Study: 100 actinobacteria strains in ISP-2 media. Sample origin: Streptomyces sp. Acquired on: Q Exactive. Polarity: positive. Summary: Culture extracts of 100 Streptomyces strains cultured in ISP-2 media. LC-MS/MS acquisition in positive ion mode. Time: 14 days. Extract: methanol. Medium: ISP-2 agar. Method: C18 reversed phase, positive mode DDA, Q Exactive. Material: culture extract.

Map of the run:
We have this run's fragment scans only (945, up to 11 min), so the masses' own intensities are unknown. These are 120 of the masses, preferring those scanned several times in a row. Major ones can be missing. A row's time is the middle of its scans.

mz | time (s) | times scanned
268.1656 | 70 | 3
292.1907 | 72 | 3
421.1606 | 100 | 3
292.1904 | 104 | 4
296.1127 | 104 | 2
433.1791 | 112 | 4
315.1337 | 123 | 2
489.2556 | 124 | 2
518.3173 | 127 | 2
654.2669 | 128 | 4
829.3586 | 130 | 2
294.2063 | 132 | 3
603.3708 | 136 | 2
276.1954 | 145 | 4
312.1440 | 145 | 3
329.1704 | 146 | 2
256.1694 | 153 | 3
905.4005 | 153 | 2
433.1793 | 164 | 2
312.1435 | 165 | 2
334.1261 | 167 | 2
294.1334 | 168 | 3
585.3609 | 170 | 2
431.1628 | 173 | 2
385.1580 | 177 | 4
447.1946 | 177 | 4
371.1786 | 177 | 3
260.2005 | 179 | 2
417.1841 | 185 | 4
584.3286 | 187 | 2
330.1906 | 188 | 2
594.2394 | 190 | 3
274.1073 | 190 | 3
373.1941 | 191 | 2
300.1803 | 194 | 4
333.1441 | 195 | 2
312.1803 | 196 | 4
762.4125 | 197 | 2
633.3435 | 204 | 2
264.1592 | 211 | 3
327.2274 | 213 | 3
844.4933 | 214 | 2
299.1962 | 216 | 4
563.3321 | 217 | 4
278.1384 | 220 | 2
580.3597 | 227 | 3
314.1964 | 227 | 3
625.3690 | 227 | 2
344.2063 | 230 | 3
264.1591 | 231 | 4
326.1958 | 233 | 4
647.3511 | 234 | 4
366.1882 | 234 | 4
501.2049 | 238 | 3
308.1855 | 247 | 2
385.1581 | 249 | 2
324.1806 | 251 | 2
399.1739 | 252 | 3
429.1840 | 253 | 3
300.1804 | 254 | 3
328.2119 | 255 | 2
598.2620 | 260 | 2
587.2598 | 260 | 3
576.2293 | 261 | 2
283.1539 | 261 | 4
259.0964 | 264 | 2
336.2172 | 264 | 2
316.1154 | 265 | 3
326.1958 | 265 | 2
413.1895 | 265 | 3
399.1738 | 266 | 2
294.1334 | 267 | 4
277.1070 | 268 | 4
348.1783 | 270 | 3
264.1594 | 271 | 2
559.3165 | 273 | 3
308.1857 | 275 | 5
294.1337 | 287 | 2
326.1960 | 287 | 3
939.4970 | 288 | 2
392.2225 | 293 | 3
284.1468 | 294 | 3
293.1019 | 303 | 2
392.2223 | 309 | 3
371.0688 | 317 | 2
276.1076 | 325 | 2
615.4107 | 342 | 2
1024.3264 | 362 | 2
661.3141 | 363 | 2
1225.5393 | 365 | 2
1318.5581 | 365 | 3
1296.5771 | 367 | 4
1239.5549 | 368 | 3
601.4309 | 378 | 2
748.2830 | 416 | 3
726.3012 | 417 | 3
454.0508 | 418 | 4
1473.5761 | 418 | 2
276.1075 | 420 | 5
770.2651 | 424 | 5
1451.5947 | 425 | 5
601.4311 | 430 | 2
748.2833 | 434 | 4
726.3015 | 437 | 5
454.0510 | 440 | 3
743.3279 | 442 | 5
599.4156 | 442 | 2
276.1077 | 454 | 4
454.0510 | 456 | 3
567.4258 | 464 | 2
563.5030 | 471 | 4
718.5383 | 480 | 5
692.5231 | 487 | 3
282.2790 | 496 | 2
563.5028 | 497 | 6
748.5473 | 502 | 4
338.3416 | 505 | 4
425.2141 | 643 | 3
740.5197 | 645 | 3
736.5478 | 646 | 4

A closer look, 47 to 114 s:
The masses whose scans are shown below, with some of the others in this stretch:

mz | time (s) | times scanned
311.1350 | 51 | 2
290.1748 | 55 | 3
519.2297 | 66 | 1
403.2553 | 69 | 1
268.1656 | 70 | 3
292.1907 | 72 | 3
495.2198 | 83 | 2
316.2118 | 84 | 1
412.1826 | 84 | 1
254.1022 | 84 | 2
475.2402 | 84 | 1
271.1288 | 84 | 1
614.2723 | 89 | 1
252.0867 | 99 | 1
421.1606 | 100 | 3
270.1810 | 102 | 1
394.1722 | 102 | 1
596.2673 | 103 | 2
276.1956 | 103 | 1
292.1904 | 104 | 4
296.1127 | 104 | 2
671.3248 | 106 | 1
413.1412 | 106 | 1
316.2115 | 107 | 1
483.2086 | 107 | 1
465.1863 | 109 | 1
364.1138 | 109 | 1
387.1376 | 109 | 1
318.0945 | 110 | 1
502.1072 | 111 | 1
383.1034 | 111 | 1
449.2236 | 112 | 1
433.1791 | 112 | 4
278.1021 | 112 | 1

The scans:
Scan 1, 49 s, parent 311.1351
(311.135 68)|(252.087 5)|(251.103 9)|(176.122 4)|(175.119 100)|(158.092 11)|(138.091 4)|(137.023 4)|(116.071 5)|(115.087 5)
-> Ion C13H19N4O5+, likely [M+H]+ of C13H18N4O5; structure open.
Annotated peaks: 115.087: C5H11N2O+; 116.071: C5H10NO2+; 158.092: C6H12N3O2+; 175.119: C6H15N4O2+; 251.103: C12H15N2O4+; 252.087: C12H14NO5+; 311.135: C13H19N4O5+ precursor

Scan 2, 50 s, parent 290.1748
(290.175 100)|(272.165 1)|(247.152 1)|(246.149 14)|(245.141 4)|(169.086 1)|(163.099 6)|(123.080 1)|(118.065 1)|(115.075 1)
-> Tentative composition C17H24NO3+.
Annotated peaks: 115.075: C6H11O2+; 118.065: C8H8N+; 123.080: C8H11O+; 163.099: C10H13NO+•; 169.086: C9H13O3+; 245.141: C15H19NO2+•; 246.149: C15H20NO2+; 272.165: C17H22NO2+; 290.175: C17H24NO3+ precursor

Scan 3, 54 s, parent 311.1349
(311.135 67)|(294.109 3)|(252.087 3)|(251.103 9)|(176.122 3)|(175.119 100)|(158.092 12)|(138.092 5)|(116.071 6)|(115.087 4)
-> Ion C13H19N4O5+, likely [M+H]+ of C13H18N4O5; structure open.
Annotated peaks: 116.071: C5H10NO2+; 138.092: C8H12NO+; 158.092: C6H12N3O2+; 175.119: C6H15N4O2+; 251.103: C12H15N2O4+; 311.135: C13H19N4O5+ precursor

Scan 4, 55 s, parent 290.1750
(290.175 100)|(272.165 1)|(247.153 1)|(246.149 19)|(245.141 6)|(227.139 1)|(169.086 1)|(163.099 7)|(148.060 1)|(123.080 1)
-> Tentative composition C17H24NO3+.
Annotated peaks: 163.099: C10H13NO+•; 245.141: C15H19NO2+•; 246.149: C15H20NO2+; 272.165: C17H22NO2+; 290.175: C17H24NO3+ precursor

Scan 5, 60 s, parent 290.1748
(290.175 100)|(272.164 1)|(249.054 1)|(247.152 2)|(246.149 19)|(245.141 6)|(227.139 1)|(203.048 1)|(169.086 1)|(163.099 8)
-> Tentative composition C17H24NO3+.
Annotated peaks: 163.099: C10H13NO+•; 169.086: C9H13O3+; 245.141: C15H19NO2+•; 246.149: C15H20NO2+; 272.164: C17H22NO2+; 290.175: C17H24NO3+ precursor

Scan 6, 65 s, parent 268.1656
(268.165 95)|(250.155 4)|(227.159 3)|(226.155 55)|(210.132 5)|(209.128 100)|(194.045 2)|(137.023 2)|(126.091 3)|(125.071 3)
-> Ion C13H22N3O3+, likely [M+H]+ of C13H21N3O3; structure open. Likely class: Carboxylic acids and derivatives.
Annotated peaks: 209.128: C11H17N2O2+; 226.155: C11H20N3O2+; 250.155: C13H20N3O2+; 268.165: C13H22N3O3+ precursor
Possible structures for C13H21N3O3 [M+H]+ (probability): CC(=O)NCCCCC1NC(=O)C2CCCN2C1=O (in silico) (21%); none of these (79%)

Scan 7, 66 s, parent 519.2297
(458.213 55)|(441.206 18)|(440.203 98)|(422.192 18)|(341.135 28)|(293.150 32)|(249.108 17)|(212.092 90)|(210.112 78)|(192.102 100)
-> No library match. Tentative formulas, best first: C21H35N4O11+, score 0.11.

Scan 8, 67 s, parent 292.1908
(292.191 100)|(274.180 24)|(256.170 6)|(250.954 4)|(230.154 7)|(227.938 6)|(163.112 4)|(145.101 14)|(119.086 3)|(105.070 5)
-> Ion C17H26NO3+, likely [M+H]+ of C17H25NO3; structure open.
Annotated peaks: 105.070: C8H9+; 119.086: C9H11+; 145.101: C11H13+; 163.112: C11H15O+; 230.154: C15H20NO+; 256.170: C17H22NO+; 274.180: C17H24NO2+; 292.191: C17H26NO3+ precursor

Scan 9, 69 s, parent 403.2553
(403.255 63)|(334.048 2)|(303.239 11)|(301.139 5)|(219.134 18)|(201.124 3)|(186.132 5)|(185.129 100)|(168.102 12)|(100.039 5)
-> Ion C18H35N4O6+, likely [M+H]+ of C18H34N4O6; structure open.
Annotated peaks: 100.039: C4H6NO2+; 168.102: C9H14NO2+; 185.129: C9H17N2O2+; 219.134: C9H19N2O4+; 301.139: C13H21N2O6+; 303.239: C14H31N4O3+; 403.255: C18H35N4O6+ precursor
Possible structures for C18H34N4O6 [M+H]+ (probability): NCCCCCNC(=O)CCC(=O)N(O)CCCCCNC(=O)CCC(=O)O (in silico) (13%); NCCCCCN(O)C(=O)CCC(=O)NCCCCCN(O)C(=O)CCC=O (6%); none of these (81%)

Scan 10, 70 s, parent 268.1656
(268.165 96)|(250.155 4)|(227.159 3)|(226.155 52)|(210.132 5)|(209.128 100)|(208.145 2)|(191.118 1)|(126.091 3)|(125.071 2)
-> Ion C13H22N3O3+, likely [M+H]+ of C13H21N3O3; structure open.
Annotated peaks: 209.128: C11H17N2O2+; 226.155: C11H20N3O2+; 268.165: C13H22N3O3+ precursor
Possible structures for C13H21N3O3 [M+H]+ (probability): CC(=O)NCCCCC1NC(=O)C2CCCN2C1=O (in silico) (21%); none of these (79%)

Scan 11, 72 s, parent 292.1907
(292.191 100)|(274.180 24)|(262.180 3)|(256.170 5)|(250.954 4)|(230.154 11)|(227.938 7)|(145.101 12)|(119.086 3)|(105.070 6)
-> Ion C17H26NO3+, likely [M+H]+ of C17H25NO3; structure open.
Annotated peaks: 105.070: C8H9+; 119.086: C9H11+; 145.101: C11H13+; 230.154: C15H20NO+; 256.170: C17H22NO+; 262.180: C16H24NO2+; 274.180: C17H24NO2+; 292.191: C17H26NO3+ precursor

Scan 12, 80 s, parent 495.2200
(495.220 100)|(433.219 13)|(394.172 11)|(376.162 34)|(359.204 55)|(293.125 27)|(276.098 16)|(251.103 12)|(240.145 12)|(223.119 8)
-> Ion C21H31N6O8+, likely [M+H]+ of C21H30N6O8; structure open.
Annotated peaks: 223.119: C10H15N4O2+; 276.098: C13H14N3O4+; 359.204: C14H27N6O5+; 376.162: C17H22N5O5+; 394.172: C17H24N5O6+; 433.219: C20H29N6O5+; 495.220: C21H31N6O8+ precursor

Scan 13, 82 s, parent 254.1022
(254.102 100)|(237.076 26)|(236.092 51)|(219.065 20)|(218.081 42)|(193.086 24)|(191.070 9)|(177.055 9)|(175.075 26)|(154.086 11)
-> Composition C12H16NO5+; not identified further.
Annotated peaks: 154.086: C8H12NO2+; 175.075: C11H11O2+; 177.055: C10H9O3+; 191.070: C11H11O3+; 193.086: C11H13O3+; 218.081: C12H12NO3+; 219.065: C12H11O4+; 236.092: C12H14NO4+; 237.076: C12H13O5+; 254.102: C12H16NO5+ precursor

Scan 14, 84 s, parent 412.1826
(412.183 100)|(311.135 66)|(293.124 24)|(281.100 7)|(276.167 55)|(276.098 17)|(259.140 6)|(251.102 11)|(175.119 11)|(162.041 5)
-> Ion C17H26N5O7+, likely [M+H]+ of C17H25N5O7; structure open.
Annotated peaks: 162.041: C6H4N5O+; 175.119: C6H15N4O2+; 251.102: C12H15N2O4+; 259.140: C10H19N4O4+; 276.098: C13H14N3O4+; 276.167: C10H22N5O4+; 281.100: C12H15N3O5+•; 293.124: C13H17N4O4+; 311.135: C13H19N4O5+; 412.183: C17H26N5O7+ precursor
Possible structures for C17H25N5O7 [M+H]+ (probability): Benarthin, CC(O)C(NC(=O)C(CCCNC(=N)N)NC(=O)c1cccc(O)c1O)C(=O)O (47%); none of these (53%)

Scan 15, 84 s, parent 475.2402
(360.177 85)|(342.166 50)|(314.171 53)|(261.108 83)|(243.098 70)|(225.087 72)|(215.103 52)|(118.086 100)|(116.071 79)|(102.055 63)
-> Ion C20H35N4O9+, likely [M+H]+ of C20H34N4O9; structure open.
Annotated peaks: 102.055: C4H8NO2+; 116.071: C5H10NO2+; 118.086: C5H12NO2+; 215.103: C9H15N2O4+; 225.087: C10H13N2O4+; 243.098: C10H15N2O5+; 261.108: C10H17N2O6+; 314.171: C14H24N3O5+; 342.166: C15H24N3O6+; 360.177: C15H26N3O7+

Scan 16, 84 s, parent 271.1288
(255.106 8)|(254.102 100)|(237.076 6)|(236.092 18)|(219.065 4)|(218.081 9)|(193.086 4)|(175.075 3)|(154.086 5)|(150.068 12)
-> Tentative composition C12H19N2O5+.
Annotated peaks: 150.068: C9H10O2+•; 154.086: C8H12NO2+; 218.081: C12H12NO3+; 236.092: C12H14NO4+; 254.102: C12H16NO5+

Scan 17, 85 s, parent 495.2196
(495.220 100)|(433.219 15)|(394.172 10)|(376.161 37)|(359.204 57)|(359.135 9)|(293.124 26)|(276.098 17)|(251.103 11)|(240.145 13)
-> Ion C21H31N6O8+, likely [M+H]+ of C21H30N6O8; structure open. Likely class: Carboxylic acids and derivatives.
Annotated peaks: 276.098: C13H14N3O4+; 359.135: C17H19N4O5+; 359.204: C14H27N6O5+; 376.161: C17H22N5O5+; 394.172: C17H24N5O6+; 433.219: C20H29N6O5+; 495.220: C21H31N6O8+ precursor

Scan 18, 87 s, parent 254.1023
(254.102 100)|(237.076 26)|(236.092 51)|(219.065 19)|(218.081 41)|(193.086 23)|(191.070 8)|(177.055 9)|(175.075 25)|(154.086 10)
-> Composition C12H16NO5+; not identified further.
Annotated peaks: 154.086: C8H12NO2+; 175.075: C11H11O2+; 177.055: C10H9O3+; 191.070: C11H11O3+; 193.086: C11H13O3+; 218.081: C12H12NO3+; 219.065: C12H11O4+; 236.092: C12H14NO4+; 237.076: C12H13O5+; 254.102: C12H16NO5+ precursor

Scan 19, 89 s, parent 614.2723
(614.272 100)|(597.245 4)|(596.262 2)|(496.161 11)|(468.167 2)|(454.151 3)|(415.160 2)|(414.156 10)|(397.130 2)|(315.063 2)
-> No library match. Tentative formulas, best first: C31H40N3O10+, score 0.18. Mass differences fit NH3 to 597.245, H2O to 596.262.

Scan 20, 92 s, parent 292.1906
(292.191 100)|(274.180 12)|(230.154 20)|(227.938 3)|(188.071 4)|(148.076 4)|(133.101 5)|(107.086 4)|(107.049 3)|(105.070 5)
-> Ion C17H26NO3+, likely [M+H]+ of C17H25NO3; structure open.
Annotated peaks: 105.070: C8H9+; 107.049: C7H7O+; 107.086: C8H11+; 133.101: C10H13+; 148.076: C9H10NO+; 230.154: C15H20NO+; 274.180: C17H24NO2+; 292.191: C17H26NO3+ precursor

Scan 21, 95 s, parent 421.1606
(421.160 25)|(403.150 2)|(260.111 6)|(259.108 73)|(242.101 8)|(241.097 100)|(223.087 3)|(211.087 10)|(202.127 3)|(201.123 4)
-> Ion C20H25N2O8+, likely [M+H]+ of C20H24N2O8; structure open.
Annotated peaks: 211.087: C13H11N2O+; 241.097: C14H13N2O2+; 259.108: C14H15N2O3+; 421.160: C20H25N2O8+ precursor

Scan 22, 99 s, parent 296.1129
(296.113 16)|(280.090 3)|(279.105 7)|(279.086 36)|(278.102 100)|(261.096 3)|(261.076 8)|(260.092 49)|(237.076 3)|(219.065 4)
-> Composition C14H18NO6+; not identified further.
Annotated peaks: 219.065: C12H11O4+; 260.092: C14H14NO4+; 261.076: C14H13O5+; 278.102: C14H16NO5+; 279.086: C14H15O6+; 296.113: C14H18NO6+ precursor

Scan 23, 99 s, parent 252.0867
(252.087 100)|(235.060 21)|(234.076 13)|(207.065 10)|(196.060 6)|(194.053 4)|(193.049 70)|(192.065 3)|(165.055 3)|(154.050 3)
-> Composition C12H14NO5+; not identified further.
Annotated peaks: 165.055: C9H9O3+; 193.049: C10H9O4+; 196.060: C9H10NO4+; 207.065: C11H11O4+; 234.076: C12H12NO4+; 235.060: C12H11O5+; 252.087: C12H14NO5+ precursor

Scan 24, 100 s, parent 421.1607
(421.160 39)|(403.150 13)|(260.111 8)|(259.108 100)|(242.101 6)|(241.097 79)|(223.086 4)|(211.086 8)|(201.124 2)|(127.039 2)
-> Ion C20H25N2O8+, likely [M+H]+ of C20H24N2O8; structure open.
Annotated peaks: 211.086: C13H11N2O+; 241.097: C14H13N2O2+; 259.108: C14H15N2O3+; 403.150: C20H23N2O7+; 421.160: C20H25N2O8+ precursor

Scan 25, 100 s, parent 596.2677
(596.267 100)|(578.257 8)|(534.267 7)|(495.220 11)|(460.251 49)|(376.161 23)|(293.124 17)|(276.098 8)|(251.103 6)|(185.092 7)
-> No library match. Tentative formulas, best first: C24H42N3O14+, score 0.19. Mass differences fit H2O to 578.257.

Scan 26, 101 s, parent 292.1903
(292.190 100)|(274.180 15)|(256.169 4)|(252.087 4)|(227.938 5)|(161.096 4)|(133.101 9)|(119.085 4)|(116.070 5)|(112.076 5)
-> Ion C17H26NO3+, likely [M+H]+ of C17H25NO3; structure open.
Annotated peaks: 112.076: C6H10NO+; 116.070: C5H10NO2+; 119.085: C9H11+; 133.101: C10H13+; 161.096: C11H13O+; 256.169: C17H22NO+; 274.180: C17H24NO2+; 292.190: C17H26NO3+ precursor

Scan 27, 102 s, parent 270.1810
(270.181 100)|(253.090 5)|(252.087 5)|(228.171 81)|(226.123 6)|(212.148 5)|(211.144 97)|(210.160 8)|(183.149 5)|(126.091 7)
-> Ion C13H24N3O3+, likely [M+H]+ of C13H23N3O3; structure open.
Annotated peaks: 126.091: C7H12NO+; 183.149: C10H19N2O+; 210.160: C11H20N3O+; 211.144: C11H19N2O2+; 228.171: C11H22N3O2+; 270.181: C13H24N3O3+ precursor
Possible structures for C13H23N3O3 [M+H]+ (probability): CC(=O)NCCCCC1NC(=O)C(C(C)C)NC1=O (in silico) (16%); none of these (84%)

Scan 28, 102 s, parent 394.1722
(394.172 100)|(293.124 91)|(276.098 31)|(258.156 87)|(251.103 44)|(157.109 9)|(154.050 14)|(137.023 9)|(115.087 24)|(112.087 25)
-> Ion C17H24N5O6+, likely [M+H]+ of C17H23N5O6; structure open. Likely class: Carboxylic acids and derivatives.
Annotated peaks: 112.087: C5H10N3+; 115.087: C5H11N2O+; 137.023: C7H5O3+; 154.050: C7H8NO3+; 157.109: C6H13N4O+; 251.103: C12H15N2O4+; 258.156: C10H20N5O3+; 276.098: C13H14N3O4+; 293.124: C13H17N4O4+; 394.172: C17H24N5O6+ precursor

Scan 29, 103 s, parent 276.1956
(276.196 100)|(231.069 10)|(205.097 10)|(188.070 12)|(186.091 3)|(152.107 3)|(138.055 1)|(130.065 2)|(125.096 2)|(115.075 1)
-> Tentative composition C17H26NO2+.

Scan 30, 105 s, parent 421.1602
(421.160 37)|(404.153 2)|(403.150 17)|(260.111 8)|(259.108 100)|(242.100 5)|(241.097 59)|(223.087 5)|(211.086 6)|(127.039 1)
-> Ion C20H25N2O8+, likely [M+H]+ of C20H24N2O8; structure open.
Annotated peaks: 211.086: C13H11N2O+; 223.087: C14H11N2O+; 241.097: C14H13N2O2+; 259.108: C14H15N2O3+; 403.150: C20H23N2O7+; 421.160: C20H25N2O8+ precursor

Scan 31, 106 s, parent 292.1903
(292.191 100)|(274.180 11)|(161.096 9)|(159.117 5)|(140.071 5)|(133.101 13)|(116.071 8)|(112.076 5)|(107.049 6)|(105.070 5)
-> Ion C17H26NO3+, likely [M+H]+ of C17H25NO3; structure open.
Annotated peaks: 105.070: C8H9+; 107.049: C7H7O+; 112.076: C6H10NO+; 116.071: C5H10NO2+; 133.101: C10H13+; 140.071: C7H10NO2+; 159.117: C12H15+; 161.096: C11H13O+; 274.180: C17H24NO2+; 292.191: C17H26NO3+ precursor

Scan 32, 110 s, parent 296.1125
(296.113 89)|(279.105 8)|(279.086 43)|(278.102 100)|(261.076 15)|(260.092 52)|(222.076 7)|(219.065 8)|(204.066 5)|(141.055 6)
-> Ion C14H18NO6+, likely [M+H]+ of C14H17NO6; structure open.
Annotated peaks: 141.055: C7H9O3+; 204.066: C11H10NO3+; 219.065: C12H11O4+; 222.076: C11H12NO4+; 260.092: C14H14NO4+; 261.076: C14H13O5+; 278.102: C14H16NO5+; 279.086: C14H15O6+; 296.113: C14H18NO6+ precursor

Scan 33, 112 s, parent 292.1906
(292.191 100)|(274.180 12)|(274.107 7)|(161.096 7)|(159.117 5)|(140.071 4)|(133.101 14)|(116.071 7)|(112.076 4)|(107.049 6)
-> Composition C17H26NO3+; not identified further.
Annotated peaks: 107.049: C7H7O+; 112.076: C6H10NO+; 116.071: C5H10NO2+; 133.101: C10H13+; 140.071: C7H10NO2+; 159.117: C12H15+; 161.096: C11H13O+; 274.180: C17H24NO2+; 292.191: C17H26NO3+ precursor

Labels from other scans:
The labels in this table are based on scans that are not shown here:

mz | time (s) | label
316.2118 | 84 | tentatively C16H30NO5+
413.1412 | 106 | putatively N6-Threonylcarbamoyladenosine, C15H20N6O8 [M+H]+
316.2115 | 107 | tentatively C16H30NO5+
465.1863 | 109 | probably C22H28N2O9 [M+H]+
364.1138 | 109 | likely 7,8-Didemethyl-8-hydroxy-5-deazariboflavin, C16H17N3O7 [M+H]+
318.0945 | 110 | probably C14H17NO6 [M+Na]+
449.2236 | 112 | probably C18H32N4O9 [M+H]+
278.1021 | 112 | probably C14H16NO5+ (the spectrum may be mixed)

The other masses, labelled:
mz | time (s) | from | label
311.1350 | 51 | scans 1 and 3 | probably C13H18N4O5 [M+H]+
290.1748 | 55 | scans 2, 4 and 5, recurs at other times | tentatively C17H24NO3+ (perhaps background, or a peak's tail)
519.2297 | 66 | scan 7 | unassigned
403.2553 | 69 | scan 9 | probably C18H34N4O6 [M+H]+
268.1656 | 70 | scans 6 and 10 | probably C13H21N3O3 [M+H]+
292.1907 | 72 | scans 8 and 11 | probably C17H25NO3 [M+H]+
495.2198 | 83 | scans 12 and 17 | probably C21H30N6O8 [M+H]+
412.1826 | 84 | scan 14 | probably C17H25N5O7 [M+H]+
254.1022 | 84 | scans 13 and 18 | C12H16NO5+
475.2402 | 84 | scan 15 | probably C20H34N4O9 [M+H]+
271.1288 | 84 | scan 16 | tentatively C12H19N2O5+
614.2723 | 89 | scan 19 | unassigned
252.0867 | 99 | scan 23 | C12H14NO5+
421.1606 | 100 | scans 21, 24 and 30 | probably C20H24N2O8 [M+H]+
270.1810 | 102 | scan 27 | probably C13H23N3O3 [M+H]+
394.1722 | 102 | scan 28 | probably C17H23N5O6 [M+H]+
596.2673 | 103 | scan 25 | unassigned
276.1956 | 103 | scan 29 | tentatively C17H26NO2+
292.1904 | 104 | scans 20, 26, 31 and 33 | probably C17H25NO3 [M+H]+
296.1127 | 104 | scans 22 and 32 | probably C14H17NO6 [M+H]+
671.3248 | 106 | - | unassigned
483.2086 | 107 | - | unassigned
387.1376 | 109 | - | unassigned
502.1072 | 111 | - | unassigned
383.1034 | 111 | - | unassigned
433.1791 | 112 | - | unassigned